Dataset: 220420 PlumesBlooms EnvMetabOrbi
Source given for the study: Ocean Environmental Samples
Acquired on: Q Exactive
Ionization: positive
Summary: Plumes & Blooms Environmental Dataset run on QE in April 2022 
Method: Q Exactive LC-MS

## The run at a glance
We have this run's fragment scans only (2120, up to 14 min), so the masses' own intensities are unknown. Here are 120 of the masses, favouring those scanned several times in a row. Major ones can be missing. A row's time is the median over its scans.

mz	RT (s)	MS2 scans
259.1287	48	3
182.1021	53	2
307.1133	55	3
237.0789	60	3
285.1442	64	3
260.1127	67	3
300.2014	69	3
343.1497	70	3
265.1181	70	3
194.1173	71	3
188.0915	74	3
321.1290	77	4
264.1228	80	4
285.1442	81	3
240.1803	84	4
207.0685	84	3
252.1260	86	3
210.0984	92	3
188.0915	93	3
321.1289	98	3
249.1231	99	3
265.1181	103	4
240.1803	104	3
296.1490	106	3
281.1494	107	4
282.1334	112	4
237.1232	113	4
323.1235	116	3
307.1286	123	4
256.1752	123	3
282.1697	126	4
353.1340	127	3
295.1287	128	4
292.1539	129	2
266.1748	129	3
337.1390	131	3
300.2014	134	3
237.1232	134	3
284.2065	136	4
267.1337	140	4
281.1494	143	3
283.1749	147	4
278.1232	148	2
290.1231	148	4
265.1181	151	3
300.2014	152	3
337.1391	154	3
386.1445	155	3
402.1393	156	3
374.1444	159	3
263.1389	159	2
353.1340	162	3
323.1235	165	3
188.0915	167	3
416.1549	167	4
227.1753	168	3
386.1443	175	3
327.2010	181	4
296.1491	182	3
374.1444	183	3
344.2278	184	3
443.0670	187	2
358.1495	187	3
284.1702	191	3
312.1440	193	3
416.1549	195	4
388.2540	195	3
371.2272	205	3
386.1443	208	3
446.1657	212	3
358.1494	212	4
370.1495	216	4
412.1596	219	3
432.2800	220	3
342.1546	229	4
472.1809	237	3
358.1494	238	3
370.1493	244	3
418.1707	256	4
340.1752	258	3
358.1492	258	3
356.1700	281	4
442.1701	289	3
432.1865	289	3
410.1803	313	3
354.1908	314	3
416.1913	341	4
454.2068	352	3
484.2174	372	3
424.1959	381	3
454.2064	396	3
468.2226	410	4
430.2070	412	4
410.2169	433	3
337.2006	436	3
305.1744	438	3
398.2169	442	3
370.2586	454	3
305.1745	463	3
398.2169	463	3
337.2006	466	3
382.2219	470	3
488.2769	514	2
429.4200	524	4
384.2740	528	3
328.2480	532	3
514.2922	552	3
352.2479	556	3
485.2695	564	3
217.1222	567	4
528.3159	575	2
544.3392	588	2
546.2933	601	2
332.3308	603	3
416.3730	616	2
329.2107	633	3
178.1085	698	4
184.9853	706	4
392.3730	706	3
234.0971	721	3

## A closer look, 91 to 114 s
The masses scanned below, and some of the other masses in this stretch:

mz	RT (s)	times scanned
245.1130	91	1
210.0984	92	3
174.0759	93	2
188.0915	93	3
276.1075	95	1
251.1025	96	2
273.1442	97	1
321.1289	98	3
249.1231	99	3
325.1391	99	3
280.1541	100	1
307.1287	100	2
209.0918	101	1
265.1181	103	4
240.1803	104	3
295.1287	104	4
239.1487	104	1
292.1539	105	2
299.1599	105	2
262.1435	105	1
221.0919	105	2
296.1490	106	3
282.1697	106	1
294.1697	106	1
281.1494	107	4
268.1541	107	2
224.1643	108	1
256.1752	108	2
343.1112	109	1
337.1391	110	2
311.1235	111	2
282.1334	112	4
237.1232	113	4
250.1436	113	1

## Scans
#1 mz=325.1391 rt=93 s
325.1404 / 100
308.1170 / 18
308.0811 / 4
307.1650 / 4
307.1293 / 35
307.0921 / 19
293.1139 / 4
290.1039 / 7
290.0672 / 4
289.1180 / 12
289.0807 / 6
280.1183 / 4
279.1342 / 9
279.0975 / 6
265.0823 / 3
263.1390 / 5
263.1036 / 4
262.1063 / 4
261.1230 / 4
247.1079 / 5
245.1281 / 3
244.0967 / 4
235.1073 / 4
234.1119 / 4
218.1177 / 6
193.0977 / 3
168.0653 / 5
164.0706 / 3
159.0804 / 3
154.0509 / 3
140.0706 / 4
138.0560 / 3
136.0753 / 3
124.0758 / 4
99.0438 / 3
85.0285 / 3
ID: Likely formula C15H20N2O6 ([M+H]+, ion C15H21N2O6+).
Fragment ions:
- 325.1404 C15H21N2O6+ precursor
- 307.1293 C15H19N2O5+ (loss of H2O)
- 293.1139 C14H17N2O5+ (loss of CH4O)
- 289.1180 C15H17N2O4+ (loss of 2 H2O)
- 280.1183 C14H18NO5+ (loss of CH3NO)
- 279.1342 C14H19N2O4+ (loss of CH2O2)
- 279.0975 C13H15N2O5+ (loss of C2H6O)
- 265.0823 C12H13N2O5+ (loss of C3H8O)
- 263.1390 C14H19N2O3+ (loss of CH2O3)
- 261.1230 C14H17N2O3+ (loss of CH2O2 + H2O)
- 247.1079 C13H15N2O3+ (loss of C2H6O3)
- 245.1281 C14H17N2O2+ (loss of CH4O4)
- 244.0967 C14H14NO3+
- 235.1073 C12H15N2O3+ (loss of C3H6O3)
- 234.1119 C13H16NO3+ (loss of C2H5NO3)
- 218.1177 C13H16NO2+
- 193.0977 C10H13N2O2+
- 168.0653 C8H10NO3+
- 164.0706 C9H10NO2+
- 159.0804 C11H11O+
- 140.0706 C7H10NO2+
- 136.0753 C8H10NO+
- 124.0758 C7H10NO+
- 99.0438 C5H7O2+
- 85.0285 C4H5O2+

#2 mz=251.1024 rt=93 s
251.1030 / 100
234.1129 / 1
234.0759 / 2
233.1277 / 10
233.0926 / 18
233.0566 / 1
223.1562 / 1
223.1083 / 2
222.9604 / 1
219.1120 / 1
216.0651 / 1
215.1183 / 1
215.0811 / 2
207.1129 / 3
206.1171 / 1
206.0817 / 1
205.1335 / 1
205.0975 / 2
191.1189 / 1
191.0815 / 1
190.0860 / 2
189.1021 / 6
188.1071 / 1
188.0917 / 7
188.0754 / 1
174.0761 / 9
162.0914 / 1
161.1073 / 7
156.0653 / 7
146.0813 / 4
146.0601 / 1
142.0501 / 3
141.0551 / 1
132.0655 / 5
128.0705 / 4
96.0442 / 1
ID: Ion formula C12H15N2O4+; adduct and structure open.
Fragment ions:
- 251.1030 C12H15N2O4+ precursor
- 234.0759 C12H12NO4+ (loss of NH3)
- 233.0926 C12H13N2O3+ (loss of H2O)
- 223.1083 C11H15N2O3+ (loss of CO)
- 216.0651 C12H10NO3+ (loss of H2O + NH3)
- 215.0811 C12H11N2O2+ (loss of 2 H2O)
- 207.1129 C11H15N2O2+ (loss of CO2)
- 206.0817 C11H12NO3+ (loss of CH3NO)
- 205.0975 C11H13N2O2+ (loss of CH2O2)
- 191.0815 C10H11N2O2+ (loss of C2H4O2)
- 190.0860 C11H12NO2+ (loss of CH3NO2)
- 189.1021 C11H13N2O+ (loss of CH2O3)
- 174.0761 C7H12NO4+ (loss of C5H3N)
- 162.0914 C10H12NO+ (loss of C2H3NO3)
- 161.1073 C10H13N2+ (loss of C2H2O4)
- 156.0653 C7H10NO3+ (loss of C5H5NO)
- 146.0813 C6H12NO3+
- 146.0601 C9H8NO+
- 142.0501 C6H8NO3+
- 141.0551 C7H9O3+
- 132.0655 C5H10NO3+
- 128.0705 C6H10NO2+
- 96.0442 C5H6NO+

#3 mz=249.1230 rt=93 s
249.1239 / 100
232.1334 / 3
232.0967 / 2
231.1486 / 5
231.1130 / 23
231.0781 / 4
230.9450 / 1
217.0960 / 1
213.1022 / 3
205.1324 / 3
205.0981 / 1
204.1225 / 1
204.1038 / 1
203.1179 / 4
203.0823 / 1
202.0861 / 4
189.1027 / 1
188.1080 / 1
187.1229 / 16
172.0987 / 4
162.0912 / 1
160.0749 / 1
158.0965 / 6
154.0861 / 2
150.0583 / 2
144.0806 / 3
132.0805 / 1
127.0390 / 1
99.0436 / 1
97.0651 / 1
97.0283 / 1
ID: Ion formula C13H17N2O3+; adduct and structure open.
Fragment ions:
- 249.1239 C13H17N2O3+ precursor
- 232.0967 C13H14NO3+ (loss of NH3)
- 231.1130 C13H15N2O2+ (loss of H2O)
- 213.1022 C13H13N2O+ (loss of 2 H2O)
- 203.1179 C12H15N2O+ (loss of CH2O2)
- 203.0823 C11H11N2O2+ (loss of C2H6O)
- 202.0861 C12H12NO2+ (loss of CH5NO)
- 189.1027 C11H13N2O+ (loss of C2H4O2)
- 187.1229 C12H15N2+ (loss of CH2O3)
- 172.0987 C11H12N2+•
- 162.0912 C10H12NO+ (loss of C3H5NO2)
- 160.0749 C10H10NO+ (loss of C3H7NO2)
- 158.0965 C11H12N+ (loss of C2H5NO3)
- 154.0861 C8H12NO2+ (loss of C5H5NO)
- 144.0806 C10H10N+
- 132.0805 C9H10N+
- 127.0390 C6H7O3+
- 99.0436 C5H7O2+
- 97.0651 C6H9O+
- 97.0283 C5H5O2+

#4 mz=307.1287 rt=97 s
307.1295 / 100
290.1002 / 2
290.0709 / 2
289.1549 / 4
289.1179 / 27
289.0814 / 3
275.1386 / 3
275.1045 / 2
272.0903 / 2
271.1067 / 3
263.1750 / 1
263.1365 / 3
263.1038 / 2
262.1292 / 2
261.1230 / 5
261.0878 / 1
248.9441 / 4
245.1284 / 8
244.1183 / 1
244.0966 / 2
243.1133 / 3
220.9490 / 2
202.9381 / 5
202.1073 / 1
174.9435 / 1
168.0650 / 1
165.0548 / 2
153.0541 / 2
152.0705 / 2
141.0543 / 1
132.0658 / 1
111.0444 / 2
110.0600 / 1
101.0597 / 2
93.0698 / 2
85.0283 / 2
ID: Ion formula C15H19N2O5+; adduct and structure open.
Fragment ions:
- 307.1295 C15H19N2O5+ precursor
- 289.1179 C15H17N2O4+ (loss of H2O)
- 271.1067 C15H15N2O3+ (loss of 2 H2O)
- 261.1230 C14H17N2O3+ (loss of CH2O2)
- 261.0878 C13H13N2O4+ (loss of C2H6O)
- 245.1284 C14H17N2O2+ (loss of CH2O3)
- 244.0966 C14H14NO3+ (loss of CH5NO2)
- 243.1133 C14H15N2O2+ (loss of CH2O2 + H2O)
- 202.1073 C9H16NO4+
- 168.0650 C8H10NO3+
- 165.0548 C9H9O3+
- 153.0541 C8H9O3+
- 152.0705 C8H10NO2+
- 141.0543 C7H9O3+
- 132.0658 C5H10NO3+
- 111.0444 C6H7O2+
- 110.0600 C6H8NO+
- 101.0597 C5H9O2+
- 93.0698 C7H9+
- 85.0283 C4H5O2+

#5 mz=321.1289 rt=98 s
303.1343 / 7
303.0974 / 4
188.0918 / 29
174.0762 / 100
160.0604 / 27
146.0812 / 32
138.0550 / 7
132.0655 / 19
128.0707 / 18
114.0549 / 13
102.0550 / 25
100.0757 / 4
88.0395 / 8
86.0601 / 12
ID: Likely formula C12H20N2O8 ([M+H]+, ion C12H21N2O8+).
Structure candidates for C12H20N2O8 [M+H]+, most likely first:
- COC(=O)CN(CCN(CC(=O)O)CC(=O)OC)CC(=O)O 15%
- CC(C(=O)O)N(CCN(CC(=O)O)C(C)C(=O)O)CC(=O)O 7%
- O=C(O)CCN(CCN(CCC(=O)O)CC(=O)O)CC(=O)O 4%
- something else 74%
Fragment ions:
- 188.0918 C8H14NO4+
- 174.0762 C7H12NO4+
- 160.0604 C6H10NO4+
- 146.0812 C6H12NO3+
- 138.0550 C7H8NO2+
- 132.0655 C5H10NO3+
- 128.0707 C6H10NO2+
- 114.0549 C5H8NO2+
- 102.0550 C4H8NO2+
- 100.0757 C5H10NO+
- 88.0395 C3H6NO2+
- 86.0601 C4H8NO+

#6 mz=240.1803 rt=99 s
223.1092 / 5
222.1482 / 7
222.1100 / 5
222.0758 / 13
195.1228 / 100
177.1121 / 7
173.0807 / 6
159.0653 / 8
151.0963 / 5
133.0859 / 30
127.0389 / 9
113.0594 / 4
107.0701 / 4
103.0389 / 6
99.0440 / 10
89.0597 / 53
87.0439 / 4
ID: Likely formula C10H22O5 ([M+NH4]+, ion C10H26NO5+). Class: Organooxygen compounds.
Structure candidates for C10H22O5 [M+NH4]+, most likely first:
- 3,6,9,12-Tetraoxatetradecan-1-ol, CCOCCOCCOCCOCCO 43%
- something else 57%
Fragment ions:
- 195.1228 C8H19O5+ (loss of C2H7N)
- 177.1121 C8H17O4+
- 151.0963 C6H15O4+ (loss of C4H11NO)
- 113.0594 C6H9O2+
- 107.0701 C4H11O3+
- 103.0389 C4H7O3+
- 99.0440 C5H7O2+
- 89.0597 C4H9O2+
- 87.0439 C4H7O2+

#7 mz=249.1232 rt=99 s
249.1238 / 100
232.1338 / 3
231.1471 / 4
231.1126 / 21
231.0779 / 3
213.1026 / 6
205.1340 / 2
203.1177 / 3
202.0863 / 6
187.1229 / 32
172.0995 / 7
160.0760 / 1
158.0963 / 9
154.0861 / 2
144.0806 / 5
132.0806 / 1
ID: Ion formula C13H17N2O3+; adduct and structure open.
Fragment ions:
- 249.1238 C13H17N2O3+ precursor
- 231.1126 C13H15N2O2+ (loss of H2O)
- 213.1026 C13H13N2O+ (loss of 2 H2O)
- 205.1340 C12H17N2O+ (loss of CO2)
- 203.1177 C12H15N2O+ (loss of CH2O2)
- 202.0863 C12H12NO2+ (loss of CH5NO)
- 187.1229 C12H15N2+ (loss of CH2O3)
- 172.0995 C11H12N2+•
- 160.0760 C10H10NO+ (loss of C3H7NO2)
- 158.0963 C11H12N+ (loss of C2H5NO3)
- 154.0861 C8H12NO2+ (loss of C5H5NO)
- 144.0806 C10H10N+
- 132.0806 C9H10N+

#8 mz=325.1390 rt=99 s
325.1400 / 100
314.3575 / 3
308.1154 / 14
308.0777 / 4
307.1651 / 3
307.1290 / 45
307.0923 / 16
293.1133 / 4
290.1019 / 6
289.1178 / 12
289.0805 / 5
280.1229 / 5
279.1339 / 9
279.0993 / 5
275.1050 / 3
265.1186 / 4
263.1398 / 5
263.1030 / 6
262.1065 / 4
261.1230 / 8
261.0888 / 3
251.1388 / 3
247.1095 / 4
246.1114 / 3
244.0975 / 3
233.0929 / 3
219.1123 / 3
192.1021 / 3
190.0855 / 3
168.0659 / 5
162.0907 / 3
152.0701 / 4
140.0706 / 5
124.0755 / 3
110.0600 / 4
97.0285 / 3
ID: Ion formula C15H21N2O6+; adduct and structure open.
Fragment ions:
- 325.1400 C15H21N2O6+ precursor
- 307.1290 C15H19N2O5+ (loss of H2O)
- 293.1133 C14H17N2O5+ (loss of CH4O)
- 290.1019 C15H16NO5+ (loss of H2O + NH3)
- 289.1178 C15H17N2O4+ (loss of 2 H2O)
- 279.1339 C14H19N2O4+ (loss of CH2O2)
- 265.1186 C13H17N2O4+ (loss of C2H4O2)
- 263.1398 C14H19N2O3+ (loss of CH2O3)
- 263.1030 C13H15N2O4+ (loss of C2H6O2)
- 262.1065 C14H16NO4+ (loss of CH5NO2)
- 261.1230 C14H17N2O3+ (loss of CH2O2 + H2O)
- 251.1388 C13H19N2O3+ (loss of C2H2O3)
- 244.0975 C14H14NO3+
- 233.0929 C12H13N2O3+ (loss of C3H8O3)
- 219.1123 C12H15N2O2+
- 192.1021 C11H14NO2+
- 190.0855 C11H12NO2+
- 168.0659 C8H10NO3+
- 162.0907 C10H12NO+
- 152.0701 C8H10NO2+
- 140.0706 C7H10NO2+
- 124.0755 C7H10NO+
- 110.0600 C6H8NO+
- 97.0285 C5H5O2+

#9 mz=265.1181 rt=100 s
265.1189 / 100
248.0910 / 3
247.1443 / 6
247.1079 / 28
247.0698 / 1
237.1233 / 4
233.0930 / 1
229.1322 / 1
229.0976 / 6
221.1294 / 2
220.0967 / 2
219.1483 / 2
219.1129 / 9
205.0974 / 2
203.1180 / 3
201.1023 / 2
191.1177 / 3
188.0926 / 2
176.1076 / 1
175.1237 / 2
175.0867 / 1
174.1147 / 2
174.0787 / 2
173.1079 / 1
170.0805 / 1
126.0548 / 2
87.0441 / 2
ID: Ion formula C13H17N2O4+; adduct and structure open.
Fragment ions:
- 265.1189 C13H17N2O4+ precursor
- 248.0910 C13H14NO4+ (loss of NH3)
- 247.1079 C13H15N2O3+ (loss of H2O)
- 237.1233 C12H17N2O3+ (loss of CO)
- 233.0930 C12H13N2O3+ (loss of CH4O)
- 229.0976 C13H13N2O2+ (loss of 2 H2O)
- 221.1294 C12H17N2O2+ (loss of CO2)
- 220.0967 C12H14NO3+ (loss of CH3NO)
- 219.1129 C12H15N2O2+ (loss of CH2O2)
- 205.0974 C11H13N2O2+ (loss of C2H4O2)
- 203.1180 C12H15N2O+ (loss of CH2O3)
- 201.1023 C12H13N2O+ (loss of CH2O2 + H2O)
- 191.1177 C11H15N2O+ (loss of C2H2O3)
- 188.0926 C8H14NO4+ (loss of C5H3N)
- 176.1076 C11H14NO+ (loss of C2H3NO3)
- 175.1237 C11H15N2+ (loss of C2H2O4)
- 175.0867 C10H11N2O+ (loss of C3H6O3)
- 173.1079 C11H13N2+ (loss of C2H4O4)
- 170.0805 C8H12NO3+ (loss of C5H5NO)
- 126.0548 C6H8NO2+
- 87.0441 C4H7O2+

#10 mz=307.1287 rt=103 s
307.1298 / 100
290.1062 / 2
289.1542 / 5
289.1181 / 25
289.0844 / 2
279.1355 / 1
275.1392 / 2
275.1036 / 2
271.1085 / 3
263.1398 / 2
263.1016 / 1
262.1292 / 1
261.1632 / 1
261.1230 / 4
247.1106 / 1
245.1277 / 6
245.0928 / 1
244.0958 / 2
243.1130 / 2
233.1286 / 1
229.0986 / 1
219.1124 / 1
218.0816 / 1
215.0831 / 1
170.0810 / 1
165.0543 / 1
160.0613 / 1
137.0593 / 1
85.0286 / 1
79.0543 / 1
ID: Ion formula C15H19N2O5+; adduct and structure open.
Fragment ions:
- 307.1298 C15H19N2O5+ precursor
- 289.1181 C15H17N2O4+ (loss of H2O)
- 271.1085 C15H15N2O3+ (loss of 2 H2O)
- 263.1398 C14H19N2O3+ (loss of CO2)
- 263.1016 C13H15N2O4+ (loss of C2H4O)
- 261.1230 C14H17N2O3+ (loss of CH2O2)
- 245.1277 C14H17N2O2+ (loss of CH2O3)
- 245.0928 C13H13N2O3+ (loss of C2H6O2)
- 244.0958 C14H14NO3+ (loss of CH5NO2)
- 243.1130 C14H15N2O2+ (loss of CH2O2 + H2O)
- 233.1286 C13H17N2O2+ (loss of C2H2O3)
- 219.1124 C12H15N2O2+ (loss of C3H4O3)
- 218.0816 C12H12NO3+ (loss of C3H7NO2)
- 170.0810 C8H12NO3+
- 165.0543 C9H9O3+
- 160.0613 C6H10NO4+
- 137.0593 C8H9O2+
- 85.0286 C4H5O2+
- 79.0543 C6H7+

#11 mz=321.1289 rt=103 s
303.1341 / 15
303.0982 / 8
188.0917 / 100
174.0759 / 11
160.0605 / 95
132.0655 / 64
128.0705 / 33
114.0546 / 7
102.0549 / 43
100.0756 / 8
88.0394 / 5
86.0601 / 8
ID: Likely formula C12H20N2O8 ([M+H]+, ion C12H21N2O8+). Class: Carboxylic acids and derivatives.
Fragment ions:
- 188.0917 C8H14NO4+
- 174.0759 C7H12NO4+
- 160.0605 C6H10NO4+
- 132.0655 C5H10NO3+
- 128.0705 C6H10NO2+
- 114.0546 C5H8NO2+
- 102.0549 C4H8NO2+
- 100.0756 C5H10NO+
- 88.0394 C3H6NO2+
- 86.0601 C4H8NO+

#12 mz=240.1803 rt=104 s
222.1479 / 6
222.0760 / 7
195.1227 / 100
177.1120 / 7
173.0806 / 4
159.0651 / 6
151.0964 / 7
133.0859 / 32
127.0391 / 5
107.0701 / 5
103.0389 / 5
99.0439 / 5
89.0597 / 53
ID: Likely formula C10H22O5 ([M+NH4]+, ion C10H26NO5+). Class: Organooxygen compounds.
Structure candidates for C10H22O5 [M+NH4]+, most likely first:
- 3,6,9,12-Tetraoxatetradecan-1-ol, CCOCCOCCOCCOCCO 43%
- something else 57%
Fragment ions:
- 195.1227 C8H19O5+ (loss of C2H7N)
- 177.1120 C8H17O4+
- 151.0964 C6H15O4+ (loss of C4H11NO)
- 107.0701 C4H11O3+
- 103.0389 C4H7O3+
- 99.0439 C5H7O2+
- 89.0597 C4H9O2+

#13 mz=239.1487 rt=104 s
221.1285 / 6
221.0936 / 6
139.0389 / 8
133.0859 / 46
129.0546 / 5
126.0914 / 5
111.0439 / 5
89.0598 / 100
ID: [M+H]+ of C10H22O6, probably pentaethylene glycol, OCCOCCOCCOCCOCCO.
Structure candidates for C10H22O6 [M+H]+, most likely first:
- pentaethylene glycol, OCCOCCOCCOCCOCCO 82%
- something else 18%
Fragment ions:
- 133.0859 C6H13O3+ (piece *CCOCCOCCO)
- 129.0546 C6H9O3+
- 111.0439 C6H7O2+
- 89.0598 C4H9O2+ (piece *CCOCCO)

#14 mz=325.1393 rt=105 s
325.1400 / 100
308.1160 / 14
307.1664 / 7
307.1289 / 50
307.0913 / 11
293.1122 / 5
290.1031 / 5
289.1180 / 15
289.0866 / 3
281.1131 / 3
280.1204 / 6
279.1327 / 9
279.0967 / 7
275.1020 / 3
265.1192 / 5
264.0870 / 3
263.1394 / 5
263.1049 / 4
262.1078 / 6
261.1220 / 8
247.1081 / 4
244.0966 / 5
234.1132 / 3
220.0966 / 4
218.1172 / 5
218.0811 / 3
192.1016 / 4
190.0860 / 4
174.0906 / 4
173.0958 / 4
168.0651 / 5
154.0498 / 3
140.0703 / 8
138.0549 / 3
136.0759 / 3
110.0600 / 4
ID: Ion formula C15H21N2O6+; adduct and structure open.
Fragment ions:
- 325.1400 C15H21N2O6+ precursor
- 307.1289 C15H19N2O5+ (loss of H2O)
- 293.1122 C14H17N2O5+ (loss of CH4O)
- 290.1031 C15H16NO5+ (loss of H2O + NH3)
- 289.1180 C15H17N2O4+ (loss of 2 H2O)
- 281.1131 C13H17N2O5+ (loss of C2H4O)
- 279.0967 C13H15N2O5+ (loss of C2H6O)
- 275.1020 C14H15N2O4+
- 264.0870 C13H14NO5+ (loss of C2H7NO)
- 263.1394 C14H19N2O3+ (loss of CH2O3)
- 262.1078 C14H16NO4+ (loss of CH5NO2)
- 247.1081 C13H15N2O3+ (loss of C2H6O3)
- 244.0966 C14H14NO3+
- 234.1132 C13H16NO3+ (loss of C2H5NO3)
- 220.0966 C12H14NO3+
- 218.1172 C13H16NO2+
- 218.0811 C12H12NO3+
- 192.1016 C11H14NO2+
- 190.0860 C11H12NO2+
- 174.0906 C11H12NO+
- 173.0958 C12H13O+
- 168.0651 C8H10NO3+
- 154.0498 C7H8NO3+
- 140.0703 C7H10NO2+
- 138.0549 C7H8NO2+
- 136.0759 C8H10NO+
- 110.0600 C6H8NO+

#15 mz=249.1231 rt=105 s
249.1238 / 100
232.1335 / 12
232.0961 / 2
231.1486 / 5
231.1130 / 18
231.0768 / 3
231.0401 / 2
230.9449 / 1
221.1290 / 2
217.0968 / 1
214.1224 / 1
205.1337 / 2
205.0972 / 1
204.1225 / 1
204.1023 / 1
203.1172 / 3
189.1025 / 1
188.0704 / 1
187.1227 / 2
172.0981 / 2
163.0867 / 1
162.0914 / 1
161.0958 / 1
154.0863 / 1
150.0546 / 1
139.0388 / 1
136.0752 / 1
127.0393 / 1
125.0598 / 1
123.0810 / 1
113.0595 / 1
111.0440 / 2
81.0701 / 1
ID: Ion formula C13H17N2O3+; adduct and structure open.
Fragment ions:
- 249.1238 C13H17N2O3+ precursor
- 232.0961 C13H14NO3+ (loss of NH3)
- 231.1130 C13H15N2O2+ (loss of H2O)
- 221.1290 C12H17N2O2+ (loss of CO)
- 217.0968 C12H13N2O2+ (loss of CH4O)
- 205.1337 C12H17N2O+ (loss of CO2)
- 205.0972 C11H13N2O2+ (loss of C2H4O)
- 204.1023 C12H14NO2+ (loss of CH3NO)
- 203.1172 C12H15N2O+ (loss of CH2O2)
- 189.1025 C11H13N2O+ (loss of C2H4O2)
- 188.0704 C11H10NO2+ (loss of C2H7NO)
- 187.1227 C12H15N2+ (loss of CH2O3)
- 163.0867 C9H11N2O+ (loss of C4H6O2)
- 162.0914 C10H12NO+ (loss of C3H5NO2)
- 161.0958 C11H13O+ (loss of C2H4N2O2)
- 154.0863 C8H12NO2+ (loss of C5H5NO)
- 150.0546 C8H8NO2+ (loss of C5H9NO)
- 139.0388 C7H7O3+
- 136.0752 C8H10NO+
- 127.0393 C6H7O3+
- 125.0598 C7H9O2+
- 123.0810 C8H11O+
- 113.0595 C6H9O2+
- 111.0440 C6H7O2+
- 81.0701 C6H9+

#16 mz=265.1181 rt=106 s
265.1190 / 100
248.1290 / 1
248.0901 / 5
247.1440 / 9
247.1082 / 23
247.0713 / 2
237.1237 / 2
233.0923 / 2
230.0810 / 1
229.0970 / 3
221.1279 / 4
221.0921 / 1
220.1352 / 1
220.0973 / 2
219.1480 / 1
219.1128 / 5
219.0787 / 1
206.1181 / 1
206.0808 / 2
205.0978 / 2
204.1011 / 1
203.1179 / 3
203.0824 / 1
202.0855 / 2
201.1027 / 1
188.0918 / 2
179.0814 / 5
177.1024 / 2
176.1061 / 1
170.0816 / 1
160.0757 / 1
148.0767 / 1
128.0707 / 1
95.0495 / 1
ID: Ion formula C13H17N2O4+; adduct and structure open. A better scan would help confirm this.
Fragment ions:
- 265.1190 C13H17N2O4+ precursor
- 247.1082 C13H15N2O3+ (loss of H2O)
- 237.1237 C12H17N2O3+ (loss of CO)
- 233.0923 C12H13N2O3+ (loss of CH4O)
- 230.0810 C13H12NO3+ (loss of H2O + NH3)
- 229.0970 C13H13N2O2+ (loss of 2 H2O)
- 221.1279 C12H17N2O2+ (loss of CO2)
- 221.0921 C11H13N2O3+ (loss of C2H4O)
- 220.0973 C12H14NO3+ (loss of CH3NO)
- 219.1128 C12H15N2O2+ (loss of CH2O2)
- 206.1181 C12H16NO2+ (loss of CHNO2)
- 206.0808 C11H12NO3+ (loss of C2H5NO)
- 205.0978 C11H13N2O2+ (loss of C2H4O2)
- 204.1011 C12H14NO2+ (loss of CH3NO2)
- 203.1179 C12H15N2O+ (loss of CH2O3)
- 203.0824 C11H11N2O2+ (loss of C2H6O2)
- 202.0855 C12H12NO2+ (loss of CH5NO2)
- 201.1027 C12H13N2O+ (loss of CH2O2 + H2O)
- 188.0918 C8H14NO4+ (loss of C5H3N)
- 179.0814 C9H11N2O2+ (loss of C4H6O2)
- 177.1024 C10H13N2O+ (loss of C3H4O3)
- 176.1061 C11H14NO+ (loss of C2H3NO3)
- 170.0816 C8H12NO3+ (loss of C5H5NO)
- 160.0757 C10H10NO+
- 128.0707 C6H10NO2+
- 95.0495 C6H7O+

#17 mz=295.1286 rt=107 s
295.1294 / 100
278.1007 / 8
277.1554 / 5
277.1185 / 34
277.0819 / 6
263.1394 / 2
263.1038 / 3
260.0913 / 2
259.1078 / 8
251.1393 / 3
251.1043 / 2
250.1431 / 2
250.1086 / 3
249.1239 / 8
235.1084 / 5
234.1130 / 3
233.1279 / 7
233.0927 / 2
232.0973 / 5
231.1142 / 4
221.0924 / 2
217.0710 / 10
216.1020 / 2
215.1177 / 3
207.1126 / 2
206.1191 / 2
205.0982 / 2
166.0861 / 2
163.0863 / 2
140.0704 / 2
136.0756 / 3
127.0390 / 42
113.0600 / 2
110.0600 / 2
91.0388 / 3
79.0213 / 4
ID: Ion formula C14H19N2O5+; adduct and structure open. A better scan would help confirm this.
Fragment ions:
- 295.1294 C14H19N2O5+ precursor
- 277.1185 C14H17N2O4+ (loss of H2O)
- 260.0913 C14H14NO4+ (loss of H2O + NH3)
- 259.1078 C14H15N2O3+ (loss of 2 H2O)
- 251.1393 C13H19N2O3+ (loss of CO2)
- 249.1239 C13H17N2O3+ (loss of CH2O2)
- 235.1084 C12H15N2O3+ (loss of C2H4O2)
- 234.1130 C13H16NO3+ (loss of CH3NO2)
- 233.1279 C13H17N2O2+ (loss of CH2O3)
- 233.0927 C12H13N2O3+ (loss of C2H6O2)
- 232.0973 C13H14NO3+ (loss of CH5NO2)
- 221.0924 C11H13N2O3+ (loss of C3H6O2)
- 216.1020 C13H14NO2+ (loss of CH5NO3)
- 215.1177 C13H15N2O+ (loss of CH4O4)
- 207.1126 C11H15N2O2+ (loss of C3H4O3)
- 166.0861 C9H12NO2+
- 163.0863 C9H11N2O+
- 140.0704 C7H10NO2+
- 136.0756 C8H10NO+
- 127.0390 C6H7O3+
- 113.0600 C6H9O2+
- 110.0600 C6H8NO+
- 91.0388 C3H7O3+

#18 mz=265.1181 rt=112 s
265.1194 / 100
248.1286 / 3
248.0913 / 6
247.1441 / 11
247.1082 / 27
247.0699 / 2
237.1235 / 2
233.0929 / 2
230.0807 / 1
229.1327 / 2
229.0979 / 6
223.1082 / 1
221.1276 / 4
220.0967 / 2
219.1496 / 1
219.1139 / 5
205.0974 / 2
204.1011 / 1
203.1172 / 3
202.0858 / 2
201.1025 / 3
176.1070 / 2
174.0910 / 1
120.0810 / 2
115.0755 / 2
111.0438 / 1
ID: Ion formula C13H17N2O4+; adduct and structure open.
Fragment ions:
- 265.1194 C13H17N2O4+ precursor
- 248.0913 C13H14NO4+ (loss of NH3)
- 247.1082 C13H15N2O3+ (loss of H2O)
- 237.1235 C12H17N2O3+ (loss of CO)
- 233.0929 C12H13N2O3+ (loss of CH4O)
- 230.0807 C13H12NO3+ (loss of H2O + NH3)
- 229.0979 C13H13N2O2+ (loss of 2 H2O)
- 223.1082 C11H15N2O3+ (loss of C2H2O)
- 221.1276 C12H17N2O2+ (loss of CO2)
- 220.0967 C12H14NO3+ (loss of CH3NO)
- 205.0974 C11H13N2O2+ (loss of C2H4O2)
- 204.1011 C12H14NO2+ (loss of CH3NO2)
- 203.1172 C12H15N2O+ (loss of CH2O3)
- 202.0858 C12H12NO2+ (loss of CH5NO2)
- 201.1025 C12H13N2O+ (loss of CH2O2 + H2O)
- 176.1070 C11H14NO+ (loss of C2H3NO3)
- 174.0910 C11H12NO+ (loss of C2H5NO3)
- 120.0810 C8H10N+
- 115.0755 C6H11O2+
- 111.0438 C6H7O2+

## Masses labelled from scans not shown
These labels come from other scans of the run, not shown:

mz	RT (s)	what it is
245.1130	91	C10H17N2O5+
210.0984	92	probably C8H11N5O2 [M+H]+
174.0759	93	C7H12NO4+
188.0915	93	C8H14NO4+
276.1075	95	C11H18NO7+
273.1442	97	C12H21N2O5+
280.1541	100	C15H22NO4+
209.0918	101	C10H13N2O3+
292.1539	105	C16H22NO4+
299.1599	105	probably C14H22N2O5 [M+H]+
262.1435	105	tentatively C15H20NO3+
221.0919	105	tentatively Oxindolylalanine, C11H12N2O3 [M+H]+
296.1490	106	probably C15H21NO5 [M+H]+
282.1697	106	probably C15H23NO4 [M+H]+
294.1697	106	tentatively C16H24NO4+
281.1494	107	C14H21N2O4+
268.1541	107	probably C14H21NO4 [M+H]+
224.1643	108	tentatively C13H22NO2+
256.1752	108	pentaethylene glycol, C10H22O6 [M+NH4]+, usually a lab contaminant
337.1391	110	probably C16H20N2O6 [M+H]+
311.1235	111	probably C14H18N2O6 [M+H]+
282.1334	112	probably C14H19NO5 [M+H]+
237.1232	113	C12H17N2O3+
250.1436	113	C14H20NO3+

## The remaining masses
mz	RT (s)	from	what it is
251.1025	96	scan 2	C12H15N2O4+
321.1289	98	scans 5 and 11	probably C12H20N2O8 [M+H]+
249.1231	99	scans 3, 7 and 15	C13H17N2O3+
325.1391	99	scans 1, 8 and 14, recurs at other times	probably C15H20N2O6 [M+H]+ (perhaps background, or a peak's tail)
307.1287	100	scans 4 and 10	C15H19N2O5+
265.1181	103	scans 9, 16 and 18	C13H17N2O4+
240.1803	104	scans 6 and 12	probably C10H22O5 [M+NH4]+
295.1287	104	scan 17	probably C14H19N2O5+
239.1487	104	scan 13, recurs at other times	likely pentaethylene glycol, C10H22O6 [M+H]+, usually a lab contaminant (perhaps background, or a peak's tail)
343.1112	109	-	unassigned